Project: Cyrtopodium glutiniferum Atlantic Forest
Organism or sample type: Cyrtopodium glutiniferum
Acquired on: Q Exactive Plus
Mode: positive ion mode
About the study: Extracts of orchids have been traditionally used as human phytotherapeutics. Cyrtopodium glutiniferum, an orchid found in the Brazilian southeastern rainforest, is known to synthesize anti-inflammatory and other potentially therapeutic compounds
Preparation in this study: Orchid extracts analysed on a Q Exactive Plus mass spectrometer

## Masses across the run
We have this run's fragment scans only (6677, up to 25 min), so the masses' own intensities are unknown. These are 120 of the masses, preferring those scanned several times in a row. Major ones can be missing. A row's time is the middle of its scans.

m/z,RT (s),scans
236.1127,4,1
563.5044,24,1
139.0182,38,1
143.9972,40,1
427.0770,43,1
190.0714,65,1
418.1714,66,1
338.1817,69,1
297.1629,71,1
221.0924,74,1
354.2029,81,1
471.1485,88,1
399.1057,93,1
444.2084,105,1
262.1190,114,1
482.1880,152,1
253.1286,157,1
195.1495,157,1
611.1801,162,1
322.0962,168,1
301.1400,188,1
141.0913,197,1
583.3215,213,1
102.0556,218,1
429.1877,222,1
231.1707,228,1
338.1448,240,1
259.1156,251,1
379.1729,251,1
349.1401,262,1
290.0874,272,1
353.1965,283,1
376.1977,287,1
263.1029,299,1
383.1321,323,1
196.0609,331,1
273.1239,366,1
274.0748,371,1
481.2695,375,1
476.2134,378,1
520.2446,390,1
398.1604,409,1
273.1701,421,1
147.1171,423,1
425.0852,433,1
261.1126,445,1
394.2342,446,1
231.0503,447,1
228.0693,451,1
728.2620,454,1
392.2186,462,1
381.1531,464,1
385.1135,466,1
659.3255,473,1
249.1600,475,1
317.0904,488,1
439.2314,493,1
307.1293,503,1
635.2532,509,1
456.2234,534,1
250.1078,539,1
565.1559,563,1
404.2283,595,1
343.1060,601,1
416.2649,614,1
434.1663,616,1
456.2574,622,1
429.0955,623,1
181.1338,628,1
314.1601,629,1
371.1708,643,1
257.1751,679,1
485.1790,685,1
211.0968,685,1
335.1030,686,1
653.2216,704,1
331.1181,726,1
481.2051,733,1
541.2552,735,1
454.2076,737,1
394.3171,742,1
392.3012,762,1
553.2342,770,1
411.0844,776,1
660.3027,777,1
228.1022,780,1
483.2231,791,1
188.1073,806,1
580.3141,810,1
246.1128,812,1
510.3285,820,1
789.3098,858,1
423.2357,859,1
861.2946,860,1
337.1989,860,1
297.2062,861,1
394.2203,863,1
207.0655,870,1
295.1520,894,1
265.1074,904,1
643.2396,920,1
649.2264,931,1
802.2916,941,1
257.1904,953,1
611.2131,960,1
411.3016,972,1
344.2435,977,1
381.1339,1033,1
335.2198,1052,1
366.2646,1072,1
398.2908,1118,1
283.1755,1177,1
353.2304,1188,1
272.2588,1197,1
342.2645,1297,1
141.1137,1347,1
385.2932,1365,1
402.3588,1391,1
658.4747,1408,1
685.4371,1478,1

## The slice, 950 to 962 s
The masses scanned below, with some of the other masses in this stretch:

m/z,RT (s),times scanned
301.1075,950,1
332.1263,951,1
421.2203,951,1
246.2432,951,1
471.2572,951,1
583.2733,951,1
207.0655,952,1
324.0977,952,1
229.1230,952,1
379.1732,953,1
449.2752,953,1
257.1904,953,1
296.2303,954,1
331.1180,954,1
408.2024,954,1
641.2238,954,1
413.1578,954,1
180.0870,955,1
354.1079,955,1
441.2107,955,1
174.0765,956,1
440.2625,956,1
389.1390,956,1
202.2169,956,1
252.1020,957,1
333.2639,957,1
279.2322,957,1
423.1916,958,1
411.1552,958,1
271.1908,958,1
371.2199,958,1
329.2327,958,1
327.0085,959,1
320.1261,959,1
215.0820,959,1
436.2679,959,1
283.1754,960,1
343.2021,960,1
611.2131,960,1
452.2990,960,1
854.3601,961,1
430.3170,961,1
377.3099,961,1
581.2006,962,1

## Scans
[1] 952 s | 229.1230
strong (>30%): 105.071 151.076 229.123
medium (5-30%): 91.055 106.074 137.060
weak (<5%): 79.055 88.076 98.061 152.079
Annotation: Composition C15H17O2+; not identified further. Likely class: Stilbenes.
Peak assignments:
- 79.055 C6H7+ loss of C9H10O2
- 91.055 C7H7+ loss of C8H10O2
- 105.071 C8H9+ loss of C7H8O2
- 137.060 C8H9O2+ loss of C7H8
- 151.076 C9H11O2+ loss of C6H6
- 229.123 precursor

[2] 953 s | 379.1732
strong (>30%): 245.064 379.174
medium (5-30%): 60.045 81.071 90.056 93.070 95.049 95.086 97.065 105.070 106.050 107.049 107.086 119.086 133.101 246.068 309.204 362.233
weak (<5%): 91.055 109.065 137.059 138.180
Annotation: Likely formula C18H28O7 ([M+Na]+, ion C18H28NaO7+).
Peak assignments:
- 81.071 C6H9+
- 91.055 C7H7+
- 93.070 C7H9+
- 95.049 C6H7O+
- 95.086 C7H11+
- 97.065 C6H9O+
- 105.070 C8H9+
- 107.049 C7H7O+
- 107.086 C8H11+
- 109.065 C7H9O+
- 119.086 C9H11+
- 133.101 C10H13+
- 245.064 C8H14NaO7+ loss of C10H14
- 379.174 precursor

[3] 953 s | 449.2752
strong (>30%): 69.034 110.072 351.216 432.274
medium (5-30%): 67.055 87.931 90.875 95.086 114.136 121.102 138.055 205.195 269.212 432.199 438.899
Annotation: Composition C22H41O9+; not identified further. This ion alone may not settle the call.

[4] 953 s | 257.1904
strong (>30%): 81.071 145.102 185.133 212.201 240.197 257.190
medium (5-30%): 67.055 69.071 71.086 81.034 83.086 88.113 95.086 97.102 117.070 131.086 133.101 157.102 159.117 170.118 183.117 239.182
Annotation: Composition C18H25O+; not identified further.
Peak assignments:
- 67.055 C5H7+ loss of C13H18O
- 69.071 C5H9+ loss of C13H16O
- 71.086 C5H11+ loss of C13H14O
- 81.034 C5H5O+ loss of C13H20
- 81.071 C6H9+ loss of C12H16O
- 83.086 C6H11+ loss of C12H14O
- 95.086 C7H11+ loss of C11H14O
- 97.102 C7H13+ loss of C11H12O
- 117.070 C9H9+ loss of C9H16O
- 131.086 C10H11+ loss of C8H14O
- 133.101 C10H13+ loss of C8H12O
- 145.102 C11H13+ loss of C7H12O
- 157.102 C12H13+ loss of C6H12O
- 159.117 C12H15+ loss of C6H10O
- 185.133 C14H17+ loss of C4H8O
- 239.182 C18H23+ loss of H2O
- 257.190 precursor

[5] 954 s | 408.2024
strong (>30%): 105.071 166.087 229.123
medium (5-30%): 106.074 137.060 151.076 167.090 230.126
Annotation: Composition C21H30NO7+; not identified further. Likely class: Stilbenes.
Peak assignments:
- 105.071 C8H9+
- 137.060 C8H9O2+
- 151.076 C9H11O2+
- 166.087 C9H12NO2+
- 229.123 C15H17O2+ loss of C6H13NO5

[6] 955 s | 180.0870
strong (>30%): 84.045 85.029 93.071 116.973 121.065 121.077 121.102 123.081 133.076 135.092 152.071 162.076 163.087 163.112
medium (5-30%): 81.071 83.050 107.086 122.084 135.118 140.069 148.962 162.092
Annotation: Best ion formula, uncertain: C6H14NO5+. This scan alone may not settle the call. Much of the strong signal is not assigned to this ion.

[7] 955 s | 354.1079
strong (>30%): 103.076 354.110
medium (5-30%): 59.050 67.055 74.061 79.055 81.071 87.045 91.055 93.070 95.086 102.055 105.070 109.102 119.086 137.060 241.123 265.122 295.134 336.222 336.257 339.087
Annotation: Formula C16H17F2N3O2S ([M+H]+), rings plus double bonds: 9. No structure assigned.
Peak assignments:
- 59.050 C3H7O+
- 67.055 C5H7+
- 74.061 C3H8NO+
- 81.071 C6H9+
- 87.045 C4H7O2+
- 93.070 C7H9+
- 95.086 C7H11+
- 102.055 C4H8NO2+
- 103.076 C5H11O2+
- 105.070 C8H9+
- 109.102 C8H13+
- 119.086 C9H11+
- 137.060 C8H9O2+
- 339.087 C15H15F2N3O2S+•
- 354.110 precursor

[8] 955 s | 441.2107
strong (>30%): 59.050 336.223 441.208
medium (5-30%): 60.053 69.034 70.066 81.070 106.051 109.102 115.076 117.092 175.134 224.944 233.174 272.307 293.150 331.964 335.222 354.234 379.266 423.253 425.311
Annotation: Best ion formula, uncertain: C20H34NaO9+. The call may need more than this one scan.
Peak assignments:
- 59.050 C3H7O+
- 69.034 C4H5O+
- 81.070 C6H9+
- 109.102 C8H13+
- 115.076 C6H11O2+
- 117.092 C6H13O2+
- 175.134 C9H19O3+
- 441.208 precursor

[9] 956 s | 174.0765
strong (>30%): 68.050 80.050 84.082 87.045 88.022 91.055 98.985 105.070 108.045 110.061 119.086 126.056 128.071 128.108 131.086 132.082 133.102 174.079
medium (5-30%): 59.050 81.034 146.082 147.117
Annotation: Precursor loses CO to 146.082, CH2O2 to 128.071, CH2O2 + H2O to 110.061. Small ions: 146.082 C6H12NO3+, 128.071 C6H10NO2+, 126.056 C6H8NO2+, 110.061 C6H8NO+, 108.045 C6H6NO+, 105.070 C8H9+, 87.045 C4H7O2+, 84.082 C5H10N+, 81.034 C5H5O+, 80.050 C5H6N+. Commonly read as 84.082 (lysine or pipecolate immonium), though other structures fit. Formula: undetermined. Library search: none.

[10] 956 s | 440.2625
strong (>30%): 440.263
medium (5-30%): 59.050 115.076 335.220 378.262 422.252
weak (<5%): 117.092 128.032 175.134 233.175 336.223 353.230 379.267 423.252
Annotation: Likely formula C21H39NO7 ([M+Na]+, ion C21H39NNaO7+).
Peak assignments:
- 59.050 C3H7O+
- 115.076 C6H11O2+
- 117.092 C6H13O2+
- 128.032 C3H7NNaO3+
- 175.134 C9H19O3+
- 233.175 C12H25O4+
- 335.220 C18H32NaO4+ loss of C3H7NO3
- 378.262 C20H37NNaO4+ loss of CH2O3
- 440.263 precursor

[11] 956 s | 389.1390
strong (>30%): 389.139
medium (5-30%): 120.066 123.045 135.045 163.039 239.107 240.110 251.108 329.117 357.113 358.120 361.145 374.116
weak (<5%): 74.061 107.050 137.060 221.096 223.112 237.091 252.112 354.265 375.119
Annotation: Best ion formula, uncertain: C24H21O5+.
Peak assignments:
- 107.050 C7H7O+
- 123.045 C7H7O2+
- 135.045 C8H7O2+
- 137.060 C8H9O2+
- 163.039 C9H7O3+
- 239.107 C16H15O2+ loss of C8H6O3
- 251.108 C17H15O2+ loss of C7H6O3
- 357.113 C23H17O4+ loss of CH4O
- 361.145 C23H21O4+ loss of CO
- 374.116 C23H18O5+•
- 389.139 precursor

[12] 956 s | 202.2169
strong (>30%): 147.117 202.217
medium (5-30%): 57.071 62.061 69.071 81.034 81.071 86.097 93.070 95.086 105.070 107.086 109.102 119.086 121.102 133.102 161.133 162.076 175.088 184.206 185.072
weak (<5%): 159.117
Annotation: Best ion formula, uncertain: C12H28NO+.

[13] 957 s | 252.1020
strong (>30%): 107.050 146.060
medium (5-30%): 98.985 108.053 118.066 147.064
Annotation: Likely formula C16H13NO2 ([M+H]+, ion C16H14NO2+).
Peak assignments:
- 107.050 C7H7O+ loss of C9H7NO
- 118.066 C8H8N+ loss of C8H6O2
- 146.060 C9H8NO+ loss of C7H6O

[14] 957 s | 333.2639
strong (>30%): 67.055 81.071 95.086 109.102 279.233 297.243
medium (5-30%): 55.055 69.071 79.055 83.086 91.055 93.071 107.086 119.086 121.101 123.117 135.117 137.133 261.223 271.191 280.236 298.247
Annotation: Level 3: related to the [M+H]+ ion of 13,14-dihydro Prostaglandin F1-alpha, CCCCCC(O)CCC1C(O)CC(O)C1CCCCCCC(=O)O, with -C2H2 (-26.0157 Da). That gives C18H36O5 ([M+H]+). Most simply C2H2 fewer, position undetermined. Treat the relationship as a lead only.
Peak assignments:
- 55.055 C4H7+
- 67.055 C5H7+
- 69.071 C5H9+
- 79.055 C6H7+
- 81.071 C6H9+
- 83.086 C6H11+
- 91.055 C7H7+
- 93.071 C7H9+
- 95.086 C7H11+
- 107.086 C8H11+
- 109.102 C8H13+
- 119.086 C9H11+
- 121.101 C9H13+
- 123.117 C9H15+
- 135.117 C10H15+
- 137.133 C10H17+
- 261.223 C18H29O+
- 279.233 C18H31O2+ loss of 3 H2O
- 297.243 C18H33O3+ loss of 2 H2O

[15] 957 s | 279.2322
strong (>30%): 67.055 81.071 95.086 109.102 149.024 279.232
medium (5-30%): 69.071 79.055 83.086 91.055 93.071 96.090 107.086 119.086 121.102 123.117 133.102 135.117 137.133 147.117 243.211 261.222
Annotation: Composition C18H31O2+; not identified further. Likely class: Fatty Acyls.
Peak assignments:
- 67.055 C5H7+
- 69.071 C5H9+
- 79.055 C6H7+
- 81.071 C6H9+ loss of C12H22O2
- 83.086 C6H11+ loss of C12H20O2
- 91.055 C7H7+ loss of C11H24O2
- 93.071 C7H9+ loss of C11H22O2
- 95.086 C7H11+ loss of C11H20O2
- 107.086 C8H11+ loss of C10H20O2
- 109.102 C8H13+ loss of C10H18O2
- 119.086 C9H11+ loss of C9H20O2
- 121.102 C9H13+ loss of C9H18O2
- 123.117 C9H15+ loss of C9H16O2
- 133.102 C10H13+ loss of C8H18O2
- 135.117 C10H15+ loss of C8H16O2
- 137.133 C10H17+ loss of C8H14O2
- 147.117 C11H15+ loss of C7H16O2
- 243.211 C18H27+ loss of 2 H2O
- 261.222 C18H29O+ loss of H2O
- 279.232 precursor

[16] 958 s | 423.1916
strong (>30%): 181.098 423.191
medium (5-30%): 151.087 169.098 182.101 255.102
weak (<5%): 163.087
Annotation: Small ions: 169.098 C8H13N2O2+, 151.087 C8H11N2O+. Formula: undetermined. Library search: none.

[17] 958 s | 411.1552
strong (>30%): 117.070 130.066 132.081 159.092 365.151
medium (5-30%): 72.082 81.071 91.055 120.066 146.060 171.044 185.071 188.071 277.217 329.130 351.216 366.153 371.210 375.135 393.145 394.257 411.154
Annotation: Likely formula C22H22N2O6 ([M+H]+, ion C22H23N2O6+). Likely class: Carboxylic acids and derivatives.
Peak assignments:
- 72.082 C4H10N+
- 81.071 C6H9+
- 91.055 C7H7+
- 117.070 C9H9+
- 120.066 C4H10NO3+
- 130.066 C9H8N+
- 132.081 C9H10N+
- 146.060 C9H8NO+
- 159.092 C10H11N2+
- 171.044 C11H7O2+
- 185.071 C11H9N2O+
- 188.071 C11H10NO2+
- 329.130 C21H17N2O2+
- 365.151 C21H21N2O4+ loss of CH2O2
- 411.154 precursor
Structure candidates for C22H22N2O6 [M+H]+, most likely first:
- O=C(O)C(Cc1c[nH]c2ccccc12)NC(=O)C(Cc1ccccc1)C(O)C(=O)O (in silico): 0.10
- other: 0.90

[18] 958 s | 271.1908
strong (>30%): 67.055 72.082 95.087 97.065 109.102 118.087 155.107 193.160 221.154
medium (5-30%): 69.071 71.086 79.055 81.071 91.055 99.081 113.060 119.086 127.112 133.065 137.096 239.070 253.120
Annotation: Likely formula C15H26O4 ([M+H]+, ion C15H27O4+).
Peak assignments:
- 67.055 C5H7+
- 69.071 C5H9+
- 71.086 C5H11+
- 79.055 C6H7+ loss of C9H20O4
- 81.071 C6H9+ loss of C9H18O4
- 91.055 C7H7+
- 95.087 C7H11+ loss of C8H16O4
- 97.065 C6H9O+ loss of C9H18O3
- 99.081 C6H11O+ loss of C9H16O3
- 109.102 C8H13+ loss of C7H14O4
- 113.060 C6H9O2+ loss of C9H18O2
- 119.086 C9H11+
- 127.112 C8H15O+ loss of C7H12O3
- 133.065 C9H9O+
- 137.096 C9H13O+ loss of C6H14O3
- 155.107 C9H15O2+ loss of C6H12O2
- 193.160 C13H21O+ loss of C2H6O3
- 221.154 C14H21O2+

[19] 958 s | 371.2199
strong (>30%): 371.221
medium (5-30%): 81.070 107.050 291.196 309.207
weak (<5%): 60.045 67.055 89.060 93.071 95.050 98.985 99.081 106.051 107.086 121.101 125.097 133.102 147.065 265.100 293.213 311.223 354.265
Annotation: Elutes with scan 14, and the two masses fit one molecule, C18H36O5, as [M+H]+ there and [M+K]+ here. The ion is then C18H36KO5+.
Peak assignments:
- 67.055 C5H7+
- 81.070 C6H9+
- 93.071 C7H9+
- 95.050 C6H7O+
- 98.985 C2H4KO2+
- 99.081 C6H11O+
- 107.050 C7H7O+
- 107.086 C8H11+
- 121.101 C9H13+
- 125.097 C8H13O+
- 133.102 C10H13+
- 147.065 C6H11O4+
- 371.221 precursor

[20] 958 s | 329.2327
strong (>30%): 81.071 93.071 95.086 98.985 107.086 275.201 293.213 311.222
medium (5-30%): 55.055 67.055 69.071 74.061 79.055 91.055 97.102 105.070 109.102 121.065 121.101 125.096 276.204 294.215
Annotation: Composition C18H33O5+; not identified further.
Peak assignments:
- 55.055 C4H7+
- 67.055 C5H7+
- 69.071 C5H9+
- 79.055 C6H7+
- 81.071 C6H9+
- 91.055 C7H7+
- 93.071 C7H9+
- 95.086 C7H11+
- 97.102 C7H13+
- 105.070 C8H9+
- 107.086 C8H11+
- 109.102 C8H13+
- 121.065 C8H9O+
- 121.101 C9H13+
- 125.096 C8H13O+
- 293.213 C18H29O3+ loss of 2 H2O

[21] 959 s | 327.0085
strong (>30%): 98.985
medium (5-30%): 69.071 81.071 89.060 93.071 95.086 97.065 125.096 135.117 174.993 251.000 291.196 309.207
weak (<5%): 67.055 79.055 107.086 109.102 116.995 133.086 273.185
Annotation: Best ion formula, uncertain: C9H19Cl3O4P+.

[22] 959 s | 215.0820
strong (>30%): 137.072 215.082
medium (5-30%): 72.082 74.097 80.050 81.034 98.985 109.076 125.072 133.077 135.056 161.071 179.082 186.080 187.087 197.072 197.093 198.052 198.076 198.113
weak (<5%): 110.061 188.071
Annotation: Composition C12H11N2O2+; not identified further.

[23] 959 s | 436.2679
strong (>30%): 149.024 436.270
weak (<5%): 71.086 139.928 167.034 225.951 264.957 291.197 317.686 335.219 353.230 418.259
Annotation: Best ion formula, uncertain: C22H39NNaO6+. This scan alone may not settle the call.
Peak assignments:
- 71.086 C5H11+
- 149.024 C8H5O3+
- 167.034 C8H7O4+
- 291.197 C18H27O3+
- 418.259 C22H37NNaO5+ loss of H2O
- 436.270 precursor

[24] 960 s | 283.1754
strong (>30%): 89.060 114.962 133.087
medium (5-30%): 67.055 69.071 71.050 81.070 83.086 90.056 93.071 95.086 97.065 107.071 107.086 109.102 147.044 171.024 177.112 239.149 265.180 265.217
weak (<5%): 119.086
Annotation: Likely Hexaethylene glycol, OCCOCCOCCOCCOCCOCCO (C12H26O7, [M+H]+).
Peak assignments:
- 67.055 C5H7+
- 69.071 C5H9+
- 71.050 C4H7O+
- 81.070 C6H9+
- 83.086 C6H11+
- 89.060 C4H9O2+ from *CCOCCO
- 93.071 C7H9+
- 95.086 C7H11+
- 97.065 C6H9O+
- 107.071 C4H11O3+ from *OCCOCCO
- 107.086 C8H11+
- 109.102 C8H13+
- 119.086 C9H11+
- 133.087 C6H13O3+ from *CCOCCOCCO
- 177.112 C8H17O4+ from *CCOCCOCCOCCO
Structure candidates for C12H26O7 [M+H]+, most likely first:
- Hexaethylene glycol, OCCOCCOCCOCCOCCOCCO: 0.79
- other: 0.21

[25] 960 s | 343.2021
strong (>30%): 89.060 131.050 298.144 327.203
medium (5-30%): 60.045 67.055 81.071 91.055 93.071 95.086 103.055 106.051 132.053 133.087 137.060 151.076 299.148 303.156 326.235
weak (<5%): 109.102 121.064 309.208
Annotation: Small ions: 133.087 C6H13O3+, 106.051 C3H8NO3+, 103.055 C8H7+, 95.086 C7H11+, 93.071 C7H9+, 91.055 C7H7+, 89.060 C4H9O2+, 81.071 C6H9+, 67.055 C5H7+. Commonly read as 133.087 (polyethylene glycol unit), 89.060 (polyethylene glycol unit), though other structures fit. Formula: undetermined. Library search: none.

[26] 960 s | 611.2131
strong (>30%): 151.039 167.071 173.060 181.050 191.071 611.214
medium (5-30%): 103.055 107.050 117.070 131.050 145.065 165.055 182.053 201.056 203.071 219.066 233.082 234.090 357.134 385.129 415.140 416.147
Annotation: Composition C32H35O12+; not identified further. Likely class: Furanoid lignans.
Peak assignments:
- 103.055 C8H7+
- 107.050 C7H7O+
- 117.070 C9H9+
- 131.050 C9H7O+
- 145.065 C10H9O+
- 151.039 C8H7O3+
- 165.055 C9H9O3+
- 167.071 C9H11O3+
- 173.060 C11H9O2+
- 181.050 C9H9O4+
- 191.071 C11H11O3+
- 201.056 C12H9O3+
- 203.071 C12H11O3+
- 219.066 C12H11O4+
- 233.082 C13H13O4+
- 415.140 C22H23O8+ loss of C10H12O4
- 611.214 precursor

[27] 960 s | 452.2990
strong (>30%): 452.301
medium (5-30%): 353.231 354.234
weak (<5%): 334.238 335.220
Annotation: Likely formula C23H43NO6 ([M+Na]+, ion C23H43NNaO6+).
Peak assignments:
- 334.238 C18H33NNaO3+ loss of C5H10O3
- 335.220 C18H32NaO4+ loss of C5H11NO2
- 353.231 C18H34NaO5+ loss of C5H9NO
- 452.301 precursor

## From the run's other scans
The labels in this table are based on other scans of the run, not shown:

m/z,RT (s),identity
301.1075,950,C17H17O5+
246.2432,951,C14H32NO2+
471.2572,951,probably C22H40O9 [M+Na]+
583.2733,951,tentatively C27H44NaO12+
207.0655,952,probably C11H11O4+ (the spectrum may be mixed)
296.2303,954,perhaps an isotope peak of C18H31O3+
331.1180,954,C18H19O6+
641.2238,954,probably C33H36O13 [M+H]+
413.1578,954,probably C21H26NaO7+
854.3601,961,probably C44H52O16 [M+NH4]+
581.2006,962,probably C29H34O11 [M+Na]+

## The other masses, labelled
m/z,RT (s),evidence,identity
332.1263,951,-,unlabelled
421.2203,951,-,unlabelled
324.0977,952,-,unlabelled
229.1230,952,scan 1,C15H17O2+
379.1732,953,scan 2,probably C18H28O7 [M+Na]+
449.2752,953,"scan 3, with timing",probably [M+H]+ of the molecule that gives 471.2572 (C22H40O9)
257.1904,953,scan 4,C18H25O+
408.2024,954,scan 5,C21H30NO7+
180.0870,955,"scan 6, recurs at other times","tentatively C6H14NO5+ (the spectrum may be mixed) (perhaps background, or a peak's tail)"
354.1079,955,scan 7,probably C16H17F2N3O2S [M+H]+
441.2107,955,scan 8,tentatively C20H34NaO9+
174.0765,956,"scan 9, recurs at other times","unlabelled (perhaps background, or a peak's tail)"
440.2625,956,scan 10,probably C21H39NO7 [M+Na]+
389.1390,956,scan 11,tentatively C24H21O5+
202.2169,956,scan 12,tentatively C12H28NO+
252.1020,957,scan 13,probably C16H13NO2 [M+H]+
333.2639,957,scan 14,probably C18H36O5 [M+H]+
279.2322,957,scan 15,C18H31O2+
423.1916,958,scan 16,unlabelled
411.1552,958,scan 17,probably C22H22N2O6 [M+H]+
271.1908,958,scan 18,probably C15H26O4 [M+H]+
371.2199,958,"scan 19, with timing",probably [M+K]+ of the molecule that gives 333.2639 (C18H36O5)
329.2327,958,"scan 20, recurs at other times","C18H33O5+ (perhaps background, or a peak's tail)"
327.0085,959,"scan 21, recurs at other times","tentatively C9H19Cl3O4P+ (perhaps background, or a peak's tail)"
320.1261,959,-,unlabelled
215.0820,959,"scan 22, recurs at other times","probably C12H11N2O2+ (perhaps background, or a peak's tail)"
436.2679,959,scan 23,tentatively C22H39NNaO6+
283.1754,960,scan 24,"likely Hexaethylene glycol, C12H26O7 [M+H]+, usually a lab contaminant"
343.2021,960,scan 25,unlabelled
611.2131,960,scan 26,C32H35O12+
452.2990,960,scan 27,probably C23H43NO6 [M+Na]+
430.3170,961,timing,probably [M+H]+ of the molecule that gives 452.2990 (C23H43NO6)
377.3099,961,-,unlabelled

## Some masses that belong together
- At 951 s, 2 masses probably come from one molecule, C22H40O9: 471.2572 [M+Na]+ and 449.2752 [M+H]+.
- At 957 s, 2 masses probably come from one molecule, C18H36O5: 333.2639 [M+H]+ and 371.2199 [M+K]+.
- At 960 s, 2 masses probably come from one molecule, C23H43NO6: 452.2990 [M+Na]+ and 430.3170 [M+H]+.